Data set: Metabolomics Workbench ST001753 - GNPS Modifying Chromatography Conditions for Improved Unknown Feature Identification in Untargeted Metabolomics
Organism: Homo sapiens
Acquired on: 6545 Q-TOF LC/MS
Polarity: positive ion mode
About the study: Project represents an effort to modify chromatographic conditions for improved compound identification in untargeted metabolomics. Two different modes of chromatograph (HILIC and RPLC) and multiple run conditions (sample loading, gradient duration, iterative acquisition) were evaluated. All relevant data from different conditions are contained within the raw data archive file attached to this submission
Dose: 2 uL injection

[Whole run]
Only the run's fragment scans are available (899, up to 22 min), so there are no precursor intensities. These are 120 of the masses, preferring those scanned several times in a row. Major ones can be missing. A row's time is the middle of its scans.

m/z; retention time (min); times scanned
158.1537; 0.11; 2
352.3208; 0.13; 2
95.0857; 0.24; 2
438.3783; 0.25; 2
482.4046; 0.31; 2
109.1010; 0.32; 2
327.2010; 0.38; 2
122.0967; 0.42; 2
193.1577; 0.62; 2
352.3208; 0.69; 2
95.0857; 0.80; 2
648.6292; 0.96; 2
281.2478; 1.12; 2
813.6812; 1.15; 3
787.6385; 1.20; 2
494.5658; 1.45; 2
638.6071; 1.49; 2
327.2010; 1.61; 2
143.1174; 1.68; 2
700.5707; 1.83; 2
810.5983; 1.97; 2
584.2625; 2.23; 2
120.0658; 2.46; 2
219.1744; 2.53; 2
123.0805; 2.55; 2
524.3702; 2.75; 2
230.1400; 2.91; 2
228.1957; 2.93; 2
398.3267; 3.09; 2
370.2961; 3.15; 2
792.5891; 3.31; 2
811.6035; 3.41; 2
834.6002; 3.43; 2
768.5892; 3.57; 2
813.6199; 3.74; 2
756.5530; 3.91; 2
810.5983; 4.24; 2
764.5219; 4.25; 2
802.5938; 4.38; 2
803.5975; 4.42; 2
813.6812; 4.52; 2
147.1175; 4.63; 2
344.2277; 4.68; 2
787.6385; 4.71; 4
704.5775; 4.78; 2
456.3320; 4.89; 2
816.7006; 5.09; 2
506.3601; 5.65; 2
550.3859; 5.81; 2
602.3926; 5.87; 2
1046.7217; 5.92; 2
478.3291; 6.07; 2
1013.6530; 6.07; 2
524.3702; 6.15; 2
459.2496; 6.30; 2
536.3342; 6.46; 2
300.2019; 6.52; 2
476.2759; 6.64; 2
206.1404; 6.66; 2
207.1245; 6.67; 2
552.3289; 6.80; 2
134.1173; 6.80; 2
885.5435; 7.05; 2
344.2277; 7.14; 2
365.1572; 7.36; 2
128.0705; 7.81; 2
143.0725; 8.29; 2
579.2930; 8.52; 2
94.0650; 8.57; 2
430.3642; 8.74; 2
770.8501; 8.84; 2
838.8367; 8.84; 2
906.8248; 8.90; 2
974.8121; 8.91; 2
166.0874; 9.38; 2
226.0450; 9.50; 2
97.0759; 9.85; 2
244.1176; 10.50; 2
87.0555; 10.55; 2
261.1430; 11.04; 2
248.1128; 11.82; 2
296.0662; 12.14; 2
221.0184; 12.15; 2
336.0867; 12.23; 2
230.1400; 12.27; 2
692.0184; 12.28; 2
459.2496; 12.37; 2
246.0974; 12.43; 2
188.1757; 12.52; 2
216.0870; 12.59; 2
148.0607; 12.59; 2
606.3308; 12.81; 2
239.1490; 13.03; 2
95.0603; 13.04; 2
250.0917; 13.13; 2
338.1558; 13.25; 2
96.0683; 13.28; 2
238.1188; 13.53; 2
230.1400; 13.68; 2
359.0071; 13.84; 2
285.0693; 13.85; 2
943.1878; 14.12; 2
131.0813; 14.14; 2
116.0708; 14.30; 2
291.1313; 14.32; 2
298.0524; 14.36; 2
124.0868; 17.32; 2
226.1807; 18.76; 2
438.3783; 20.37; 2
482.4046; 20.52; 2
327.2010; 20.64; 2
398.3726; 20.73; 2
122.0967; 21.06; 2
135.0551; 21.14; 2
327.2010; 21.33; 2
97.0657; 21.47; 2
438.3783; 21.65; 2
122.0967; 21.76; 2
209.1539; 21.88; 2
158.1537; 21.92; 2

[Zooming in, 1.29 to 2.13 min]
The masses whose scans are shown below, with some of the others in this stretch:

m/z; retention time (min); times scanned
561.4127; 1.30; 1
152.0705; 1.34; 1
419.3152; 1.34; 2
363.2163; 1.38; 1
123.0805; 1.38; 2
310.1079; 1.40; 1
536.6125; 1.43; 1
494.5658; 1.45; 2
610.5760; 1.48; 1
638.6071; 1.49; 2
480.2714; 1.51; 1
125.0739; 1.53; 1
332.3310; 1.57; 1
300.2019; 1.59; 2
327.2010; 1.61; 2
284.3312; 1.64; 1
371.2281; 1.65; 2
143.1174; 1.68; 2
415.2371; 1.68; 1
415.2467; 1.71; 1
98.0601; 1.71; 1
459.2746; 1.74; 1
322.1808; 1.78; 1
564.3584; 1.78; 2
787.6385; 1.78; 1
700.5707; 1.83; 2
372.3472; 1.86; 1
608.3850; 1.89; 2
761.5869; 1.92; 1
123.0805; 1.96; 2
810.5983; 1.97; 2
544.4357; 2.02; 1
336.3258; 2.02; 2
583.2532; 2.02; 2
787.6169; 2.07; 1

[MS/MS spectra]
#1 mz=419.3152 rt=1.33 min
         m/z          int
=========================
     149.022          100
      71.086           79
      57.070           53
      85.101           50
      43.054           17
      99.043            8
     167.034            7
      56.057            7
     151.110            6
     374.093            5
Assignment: Likely formula C26H42O4 ([M+H]+, ion C26H43O4+). Estimated probability 0.95.
Assigned peaks: 43.054: C3H7+; 57.070: C4H9+; 71.086: C5H11+; 85.101: C6H13+; 149.022: C8H5O3+; 167.034: C8H7O4+

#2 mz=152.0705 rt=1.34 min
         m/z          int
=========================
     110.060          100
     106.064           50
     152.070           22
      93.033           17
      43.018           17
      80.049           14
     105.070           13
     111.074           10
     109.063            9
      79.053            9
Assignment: Likely formula C8H9NO2 ([M+H]+, ion C8H10NO2+). Estimated probability 0.93.
Assigned peaks: 43.018: C2H3O+; 80.049: C5H6N+ (C3H4O2 lost); 93.033: C6H5O+ (C2H5NO lost); 110.060: C6H8NO+ (C2H2O lost); 152.070: precursor
Possible structures for C8H9NO2 [M+H]+ (probability): Acetaminophen, CC(=O)Nc1ccc(O)cc1, p=13%; N-[(E)-2-(furan-3-yl)ethenyl]acetamide, CC(=O)NC=Cc1ccoc1, p=9%; 3-Acetamidophenol, CC(=O)Nc1cccc(O)c1, p=4%; something else, p=74%

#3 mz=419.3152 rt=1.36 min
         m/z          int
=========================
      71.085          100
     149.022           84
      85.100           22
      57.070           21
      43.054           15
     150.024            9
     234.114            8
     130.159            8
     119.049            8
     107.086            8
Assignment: [M+H]+ of C26H42O4; a weak lead is Diisononyl phthalate, CC(C)CCCCCCOC(=O)c1ccccc1C(=O)OCCCCCCC(C)C or something close to it. Estimated probability 0.54. Class: Benzene and substituted derivatives. This scan alone may not settle the call.
Assigned peaks: 43.054: C3H7+; 57.070: C4H9+; 71.085: C5H11+; 85.100: C6H13+; 107.086: C8H11+; 119.049: C8H7O+; 149.022: C8H5O3+

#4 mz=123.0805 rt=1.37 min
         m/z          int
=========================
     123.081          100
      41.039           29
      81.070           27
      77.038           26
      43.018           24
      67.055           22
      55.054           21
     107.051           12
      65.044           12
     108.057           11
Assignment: Likely formula C8H10O ([M+H]+, ion C8H11O+). Estimated probability 0.71.
Assigned peaks: 41.039: C3H5+ (C5H6O lost); 43.018: C2H3O+ (C6H8 lost); 55.054: C4H7+ (C4H4O lost); 67.055: C5H7+ (C3H4O lost); 77.038: C6H5+ (C2H6O lost); 81.070: C6H9+ (C2H2O lost); 108.057: C7H8O+•; 123.081: precursor

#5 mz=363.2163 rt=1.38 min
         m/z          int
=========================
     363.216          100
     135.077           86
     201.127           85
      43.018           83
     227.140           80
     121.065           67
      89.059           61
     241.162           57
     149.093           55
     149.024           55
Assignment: Likely formula C21H30O5 ([M+H]+, ion C21H31O5+).

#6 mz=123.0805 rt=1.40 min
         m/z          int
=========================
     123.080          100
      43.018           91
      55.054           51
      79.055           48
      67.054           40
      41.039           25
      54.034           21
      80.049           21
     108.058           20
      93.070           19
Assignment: Ion formula C8H11O+; adduct and structure open. Estimated probability 1.00.
Assigned peaks: 41.039: C3H5+ (C5H6O lost); 43.018: C2H3O+ (C6H8 lost); 55.054: C4H7+ (C4H4O lost); 67.054: C5H7+ (C3H4O lost); 79.055: C6H7+ (C2H4O lost); 93.070: C7H9+ (CH2O lost); 108.058: C7H8O+•; 123.080: precursor

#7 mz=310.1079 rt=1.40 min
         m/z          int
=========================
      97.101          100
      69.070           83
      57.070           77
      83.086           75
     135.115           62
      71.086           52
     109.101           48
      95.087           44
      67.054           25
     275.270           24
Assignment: Small ions: 109.101 C8H13+, 97.101 C7H13+, 83.086 C6H11+, 71.086 C5H11+, 69.070 C5H9+, 67.054 C5H7+, 57.070 C4H9+. Ranked ion formulas (unconfirmed): C18H16NO4+, score 0.34. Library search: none.

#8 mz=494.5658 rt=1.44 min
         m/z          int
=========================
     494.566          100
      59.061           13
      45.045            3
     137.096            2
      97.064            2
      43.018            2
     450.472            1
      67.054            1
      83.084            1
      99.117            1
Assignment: Small ions: 137.096 C9H13O+, 99.117 C7H15+, 67.054 C5H7+, 59.061 C2H7N2+, 43.018 C2H3O+. No formula scored well. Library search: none.

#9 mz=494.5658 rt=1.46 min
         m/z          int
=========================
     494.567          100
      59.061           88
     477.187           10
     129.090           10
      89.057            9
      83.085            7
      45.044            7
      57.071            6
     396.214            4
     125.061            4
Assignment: Small ions: 83.085 C6H11+, 59.061 C2H7N2+. No formula scored well. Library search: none.

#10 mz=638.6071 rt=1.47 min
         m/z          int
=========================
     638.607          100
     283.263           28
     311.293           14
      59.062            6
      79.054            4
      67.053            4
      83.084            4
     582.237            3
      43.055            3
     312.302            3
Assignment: Best ion formula, uncertain: C40H80NO4+. Estimated probability 0.80.
Assigned peaks: 43.055: C3H7+; 79.054: C6H7+; 283.263: C18H35O2+; 311.293: C20H39O2+; 638.607: precursor

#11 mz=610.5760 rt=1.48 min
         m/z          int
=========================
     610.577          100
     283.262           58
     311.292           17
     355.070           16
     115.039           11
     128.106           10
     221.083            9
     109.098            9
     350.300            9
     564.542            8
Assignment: Best ion formula, uncertain: C38H76NO4+.

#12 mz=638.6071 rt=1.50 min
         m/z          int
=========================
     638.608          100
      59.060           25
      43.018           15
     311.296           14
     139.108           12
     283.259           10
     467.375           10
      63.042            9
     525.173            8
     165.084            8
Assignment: Best ion formula, uncertain: C40H80NO4+. This scan alone may not settle the call.

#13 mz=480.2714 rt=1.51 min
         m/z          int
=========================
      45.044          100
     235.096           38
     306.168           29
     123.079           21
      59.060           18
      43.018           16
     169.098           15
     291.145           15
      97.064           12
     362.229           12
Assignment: Small ions: 59.060 C2H7N2+, 43.018 C2H3O+. No formula scored well. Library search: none.

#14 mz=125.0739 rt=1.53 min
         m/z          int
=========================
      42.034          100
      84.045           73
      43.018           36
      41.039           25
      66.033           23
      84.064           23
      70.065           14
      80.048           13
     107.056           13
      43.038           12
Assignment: No formula scored well. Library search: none.

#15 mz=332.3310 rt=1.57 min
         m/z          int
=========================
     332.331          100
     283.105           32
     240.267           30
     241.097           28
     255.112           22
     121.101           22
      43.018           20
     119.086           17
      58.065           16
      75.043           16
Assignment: Best ion formula, uncertain: C23H42N+.

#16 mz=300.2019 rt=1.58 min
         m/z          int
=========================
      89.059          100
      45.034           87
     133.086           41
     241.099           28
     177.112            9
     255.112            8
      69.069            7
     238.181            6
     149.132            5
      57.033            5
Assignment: Likely Hexaethylene glycol, OCCOCCOCCOCCOCCOCCO or a close isomer (C12H26O7, [M+NH4]+). Estimated probability 0.80.
Assigned peaks: 45.034: C2H5O+; 57.033: C3H5O+; 69.069: C5H9+; 89.059: C4H9O2+; 133.086: C6H13O3+; 149.132: C11H17+
Possible structures for C12H26O7 [M+NH4]+ (probability): Hexaethylene glycol, OCCOCCOCCOCCOCCOCCO, p=43%; something else, p=57%

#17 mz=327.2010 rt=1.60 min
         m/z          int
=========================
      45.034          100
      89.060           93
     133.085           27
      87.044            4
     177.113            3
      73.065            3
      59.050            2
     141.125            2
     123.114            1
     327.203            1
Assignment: Likely heptaethylene glycol, OCCOCCOCCOCCOCCOCCOCCO or a close isomer (C14H30O8, [M+H]+). Estimated probability 0.84. Class: Organooxygen compounds.
Assigned peaks: 45.034: C2H5O+; 89.060: C4H9O2+; 133.085: C6H13O3+; 327.203: precursor
Possible structures for C14H30O8 [M+H]+ (probability): heptaethylene glycol, OCCOCCOCCOCCOCCOCCOCCO, p=46%; something else, p=54%

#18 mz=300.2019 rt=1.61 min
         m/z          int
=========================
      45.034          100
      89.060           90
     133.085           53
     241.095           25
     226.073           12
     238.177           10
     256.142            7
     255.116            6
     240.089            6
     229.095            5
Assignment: Likely Hexaethylene glycol, OCCOCCOCCOCCOCCOCCO or a close isomer (C12H26O7, [M+NH4]+). Estimated probability 0.80.
Assigned peaks: 45.034: C2H5O+; 89.060: C4H9O2+; 133.085: C6H13O3+
Possible structures for C12H26O7 [M+NH4]+ (probability): Hexaethylene glycol, OCCOCCOCCOCCOCCOCCO, p=43%; something else, p=57%

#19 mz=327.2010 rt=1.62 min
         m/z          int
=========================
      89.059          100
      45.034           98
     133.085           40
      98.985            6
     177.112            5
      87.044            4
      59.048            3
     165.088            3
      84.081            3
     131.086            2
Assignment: Likely heptaethylene glycol, OCCOCCOCCOCCOCCOCCOCCO or a close isomer (C14H30O8, [M+H]+). Estimated probability 0.84.
Assigned peaks: 45.034: C2H5O+; 87.044: C4H7O2+; 89.059: C4H9O2+; 133.085: C6H13O3+; 177.112: C8H17O4+
Possible structures for C14H30O8 [M+H]+ (probability): heptaethylene glycol, OCCOCCOCCOCCOCCOCCOCCO, p=46%; something else, p=54%

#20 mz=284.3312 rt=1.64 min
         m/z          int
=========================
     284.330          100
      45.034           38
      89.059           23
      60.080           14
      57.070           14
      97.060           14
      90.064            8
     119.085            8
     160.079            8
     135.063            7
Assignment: Best ion formula, uncertain: C19H42N+.

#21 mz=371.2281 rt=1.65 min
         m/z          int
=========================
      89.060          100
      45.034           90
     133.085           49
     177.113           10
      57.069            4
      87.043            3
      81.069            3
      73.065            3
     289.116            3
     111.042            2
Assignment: Likely Octaethylene glycol, OCCOCCOCCOCCOCCOCCOCCOCCO (C16H34O9, [M+H]+). Estimated probability 0.84.
Assigned peaks: 45.034: C2H5O+; 89.060: C4H9O2+ (piece *CCOCCO); 133.085: C6H13O3+ (piece *CCOCCOCCO); 177.113: C8H17O4+ (piece *CCOCCOCCOCCO)
Possible structures for C16H34O9 [M+H]+ (probability): Octaethylene glycol, OCCOCCOCCOCCOCCOCCOCCOCCO, p=84%; something else, p=16%

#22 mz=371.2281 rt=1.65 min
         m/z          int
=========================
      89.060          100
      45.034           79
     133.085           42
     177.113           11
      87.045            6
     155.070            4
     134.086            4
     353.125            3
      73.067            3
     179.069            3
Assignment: Likely Octaethylene glycol, OCCOCCOCCOCCOCCOCCOCCOCCO (C16H34O9, [M+H]+). This scan alone may not settle the call. Estimated probability 0.81.
Assigned peaks: 45.034: C2H5O+; 87.045: C4H7O2+; 89.060: C4H9O2+ (piece *CCOCCO); 133.085: C6H13O3+ (piece *CCOCCOCCO); 155.070: C8H11O3+; 177.113: C8H17O4+ (piece *CCOCCOCCOCCO)
Possible structures for C16H34O9 [M+H]+ (probability): Octaethylene glycol, OCCOCCOCCOCCOCCOCCOCCOCCO, p=81%; something else, p=19%

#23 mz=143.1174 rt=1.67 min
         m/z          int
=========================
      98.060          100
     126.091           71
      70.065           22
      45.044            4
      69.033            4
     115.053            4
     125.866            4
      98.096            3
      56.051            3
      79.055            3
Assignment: Ion formula C7H15N2O+; adduct and structure open. Estimated probability 1.00. Class: Pyrrolidines.
Assigned peaks: 69.033: C4H5O+ (C3H10N2 lost); 70.065: C4H8N+ (C3H7NO lost); 98.060: C5H8NO+ (C2H7N lost); 126.091: C7H12NO+ (NH3 lost)

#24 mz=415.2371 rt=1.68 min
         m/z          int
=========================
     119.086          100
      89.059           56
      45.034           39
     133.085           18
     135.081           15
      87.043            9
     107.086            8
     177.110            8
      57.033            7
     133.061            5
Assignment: Small ions: 135.081 C9H11O+, 119.086 C9H11+, 89.059 C4H9O2+. Possible markers: 89.059 (polyethylene glycol unit). No formula scored well. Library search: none.

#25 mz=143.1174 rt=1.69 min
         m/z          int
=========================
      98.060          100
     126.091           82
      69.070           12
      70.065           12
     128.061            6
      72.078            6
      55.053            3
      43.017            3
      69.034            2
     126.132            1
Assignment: Likely 1-(3-aminopropyl)pyrrolidin-2-one, NCCCN1CCCC1=O (C7H14N2O, [M+H]+). Estimated probability 0.76.
Assigned peaks: 69.070: C5H9+ (C2H6N2O lost); 70.065: C4H8N+ pyrrolinium (proline/pyrrolidine immonium); 98.060: C5H8NO+ (C2H7N lost); 126.091: C7H12NO+ (NH3 lost)
Possible structures for C7H14N2O [M+H]+ (probability): 1-(3-aminopropyl)pyrrolidin-2-one, NCCCN1CCCC1=O, p=76%; something else, p=24%

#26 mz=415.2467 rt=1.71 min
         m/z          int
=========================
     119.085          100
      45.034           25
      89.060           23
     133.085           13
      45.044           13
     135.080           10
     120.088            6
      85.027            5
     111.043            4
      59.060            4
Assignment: Small ions: 135.080 C9H11O+, 119.085 C9H11+, 89.060 C4H9O2+, 45.034 C2H5O+. Possible markers: 89.060 (polyethylene glycol unit). No formula scored well. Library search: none.

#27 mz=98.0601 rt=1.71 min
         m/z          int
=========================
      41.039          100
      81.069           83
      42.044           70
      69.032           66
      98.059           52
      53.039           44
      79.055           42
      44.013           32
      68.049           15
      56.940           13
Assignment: Best ion formula, uncertain: C5H8NO+. May be an in-source fragment.

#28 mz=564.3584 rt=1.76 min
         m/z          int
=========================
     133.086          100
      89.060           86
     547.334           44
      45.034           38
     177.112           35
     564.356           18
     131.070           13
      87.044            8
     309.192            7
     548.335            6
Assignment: [M+NH4]+ of C24H50O13. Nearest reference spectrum dodecaethylene glycol, OCCOCCOCCOCCOCCOCCOCCOCCOCCOCCOCCOCCO; the fit is partial, so an isomer is as likely.
Assigned peaks: 87.044: C4H7O2+; 89.060: C4H9O2+; 131.070: C6H11O3+; 133.086: C6H13O3+; 177.112: C8H17O4+; 547.334: C24H51O13+ (NH3 lost); 564.356: precursor

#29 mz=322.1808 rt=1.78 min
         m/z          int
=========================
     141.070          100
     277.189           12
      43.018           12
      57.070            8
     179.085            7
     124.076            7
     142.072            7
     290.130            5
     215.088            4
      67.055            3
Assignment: Ranked ion formulas (unconfirmed): C21H24NO2+, score 0.65. The first would be C21H23NO2 as [M+H]+. Assuming C21H24NO2+: fragments: 179.085 C14H11+, 141.070 C11H9+, 124.076 C7H10NO+, 57.070 C4H9+, 43.018 C2H3O+. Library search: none.

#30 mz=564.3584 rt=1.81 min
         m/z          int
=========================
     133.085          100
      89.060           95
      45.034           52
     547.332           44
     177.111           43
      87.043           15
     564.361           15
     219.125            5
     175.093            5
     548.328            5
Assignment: [M+NH4]+ of C24H50O13. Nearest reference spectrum dodecaethylene glycol, OCCOCCOCCOCCOCCOCCOCCOCCOCCOCCOCCOCCO; the fit is partial, so an isomer is as likely.
Assigned peaks: 87.043: C4H7O2+; 89.060: C4H9O2+; 133.085: C6H13O3+; 177.111: C8H17O4+; 547.332: C24H51O13+ (NH3 lost); 564.361: precursor

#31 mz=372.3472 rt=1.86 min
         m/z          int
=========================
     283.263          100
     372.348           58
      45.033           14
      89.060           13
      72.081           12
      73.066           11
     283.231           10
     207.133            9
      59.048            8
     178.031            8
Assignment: Best ion formula, uncertain: C22H46NO3+. Estimated probability 0.83.
Assigned peaks: 45.033: C2H5O+; 59.048: C3H7O+; 72.081: C4H10N+; 283.263: C18H35O2+ (C4H11NO lost); 372.348: precursor

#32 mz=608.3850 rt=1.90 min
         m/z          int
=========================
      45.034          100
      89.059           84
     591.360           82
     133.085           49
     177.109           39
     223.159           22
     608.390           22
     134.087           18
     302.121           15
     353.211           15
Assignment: HO-PEG13-OH, OCCOCCOCCOCCOCCOCCOCCOCCOCCOCCOCCOCCOCCO; C26H54O14, [M+NH4]+. No standard was run.

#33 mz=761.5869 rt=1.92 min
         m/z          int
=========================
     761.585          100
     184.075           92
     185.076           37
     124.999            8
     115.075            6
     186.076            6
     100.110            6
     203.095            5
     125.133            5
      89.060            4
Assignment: Probably PC 34:1, C42H82NO8P, as [M+H]+. The selected precursor is its M+1 isotope peak. Estimated probability 0.82.

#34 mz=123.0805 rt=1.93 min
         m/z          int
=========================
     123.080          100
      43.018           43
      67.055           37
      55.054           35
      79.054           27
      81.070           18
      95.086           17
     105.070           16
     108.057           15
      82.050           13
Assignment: Ion formula C8H11O+; adduct and structure open. Estimated probability 1.00.
Assigned peaks: 43.018: C2H3O+ (C6H8 lost); 55.054: C4H7+ (C4H4O lost); 67.055: C5H7+ (C3H4O lost); 79.054: C6H7+ (C2H4O lost); 81.070: C6H9+ (C2H2O lost); 95.086: C7H11+ (CO lost); 105.070: C8H9+ (H2O lost); 108.057: C7H8O+•; 123.080: precursor

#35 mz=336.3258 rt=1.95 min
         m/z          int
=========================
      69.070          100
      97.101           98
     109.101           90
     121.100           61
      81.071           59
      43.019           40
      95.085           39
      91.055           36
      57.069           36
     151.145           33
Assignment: Best ion formula, uncertain: C22H42NO+. Estimated probability 0.89.
Assigned peaks: 43.019: C2H3O+; 57.069: C4H9+; 69.070: C5H9+; 81.071: C6H9+; 95.085: C7H11+; 97.101: C7H13+; 109.101: C8H13+

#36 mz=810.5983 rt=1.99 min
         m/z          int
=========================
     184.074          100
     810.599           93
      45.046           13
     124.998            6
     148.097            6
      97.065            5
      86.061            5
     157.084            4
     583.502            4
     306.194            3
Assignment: PC 38:4, C46H84NO8P, [M+H]+; phosphatidylcholine by its class-specific fragments. Only the total of carbons and double bonds is known.
Assigned peaks: 86.061: C4H8NO+; 97.065: C6H9O+; 148.097: C6H14NO3+; 184.074: C5H15NO4P+; 810.599: precursor

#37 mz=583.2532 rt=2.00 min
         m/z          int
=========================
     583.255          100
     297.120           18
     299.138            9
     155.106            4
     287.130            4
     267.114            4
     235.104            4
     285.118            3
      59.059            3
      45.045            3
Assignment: Best formula C26H31FN10O5 as [M+H]+; not identified further.
Assigned peaks: 155.106: C9H15O2+; 235.104: C7H15N4O5+; 267.114: C13H16FN2O3+; 299.138: C10H16FN8O2+; 583.255: precursor

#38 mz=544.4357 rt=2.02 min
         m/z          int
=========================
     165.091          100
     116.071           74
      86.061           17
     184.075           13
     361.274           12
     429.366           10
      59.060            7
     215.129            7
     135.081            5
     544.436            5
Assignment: Small ions: 116.071 C5H10NO2+, 59.060 C2H7N2+. No formula scored well. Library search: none.

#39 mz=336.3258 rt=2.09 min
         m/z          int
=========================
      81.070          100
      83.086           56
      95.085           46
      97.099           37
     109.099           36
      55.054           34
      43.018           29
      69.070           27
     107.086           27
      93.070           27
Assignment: Best ion formula, uncertain: C22H42NO+.

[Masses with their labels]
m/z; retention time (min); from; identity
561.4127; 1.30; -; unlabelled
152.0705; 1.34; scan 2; probably C8H9NO2 [M+H]+
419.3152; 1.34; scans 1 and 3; tentatively Diisononyl phthalate or an isomer, C26H42O4 [M+H]+, usually a lab contaminant
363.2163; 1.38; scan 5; probably C21H30O5 [M+H]+
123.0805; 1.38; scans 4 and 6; probably C8H10O [M+H]+
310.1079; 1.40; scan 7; unlabelled
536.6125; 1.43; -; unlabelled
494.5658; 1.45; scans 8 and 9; unlabelled
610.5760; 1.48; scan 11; tentatively C38H76NO4+
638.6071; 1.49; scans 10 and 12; tentatively C40H80NO4+
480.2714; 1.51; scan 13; unlabelled
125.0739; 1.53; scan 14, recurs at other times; unlabelled (perhaps background, or a peak's tail)
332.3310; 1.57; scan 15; tentatively C23H42N+
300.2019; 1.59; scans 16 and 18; likely Hexaethylene glycol or an isomer, C12H26O7 [M+NH4]+, usually a lab contaminant
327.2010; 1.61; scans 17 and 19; likely heptaethylene glycol or an isomer, C14H30O8 [M+H]+, usually a lab contaminant
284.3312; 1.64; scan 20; tentatively C19H42N+
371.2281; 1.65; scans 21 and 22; likely Octaethylene glycol, C16H34O9 [M+H]+, usually a lab contaminant
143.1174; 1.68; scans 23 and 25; likely 1-(3-aminopropyl)pyrrolidin-2-one, C7H14N2O [M+H]+
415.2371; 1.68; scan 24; unlabelled
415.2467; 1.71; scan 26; unlabelled
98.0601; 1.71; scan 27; tentatively C5H8NO+
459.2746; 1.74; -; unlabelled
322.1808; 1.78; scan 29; unlabelled
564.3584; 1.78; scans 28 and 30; tentatively dodecaethylene glycol or an isomer, C24H50O13 [M+NH4]+, usually a lab contaminant
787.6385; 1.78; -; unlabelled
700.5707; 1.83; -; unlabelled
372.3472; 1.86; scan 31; tentatively C22H46NO3+
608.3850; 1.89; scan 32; likely HO-PEG13-OH, C26H54O14 [M+NH4]+, usually a lab contaminant
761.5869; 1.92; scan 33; perhaps an isotope peak of C42H83NO8P+
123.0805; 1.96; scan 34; C8H11O+
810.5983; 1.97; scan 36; PC 38:4, C46H84NO8P [M+H]+
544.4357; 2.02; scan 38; unlabelled
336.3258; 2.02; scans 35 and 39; tentatively C22H42NO+
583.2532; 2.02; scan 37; probably C26H31FN10O5 [M+H]+
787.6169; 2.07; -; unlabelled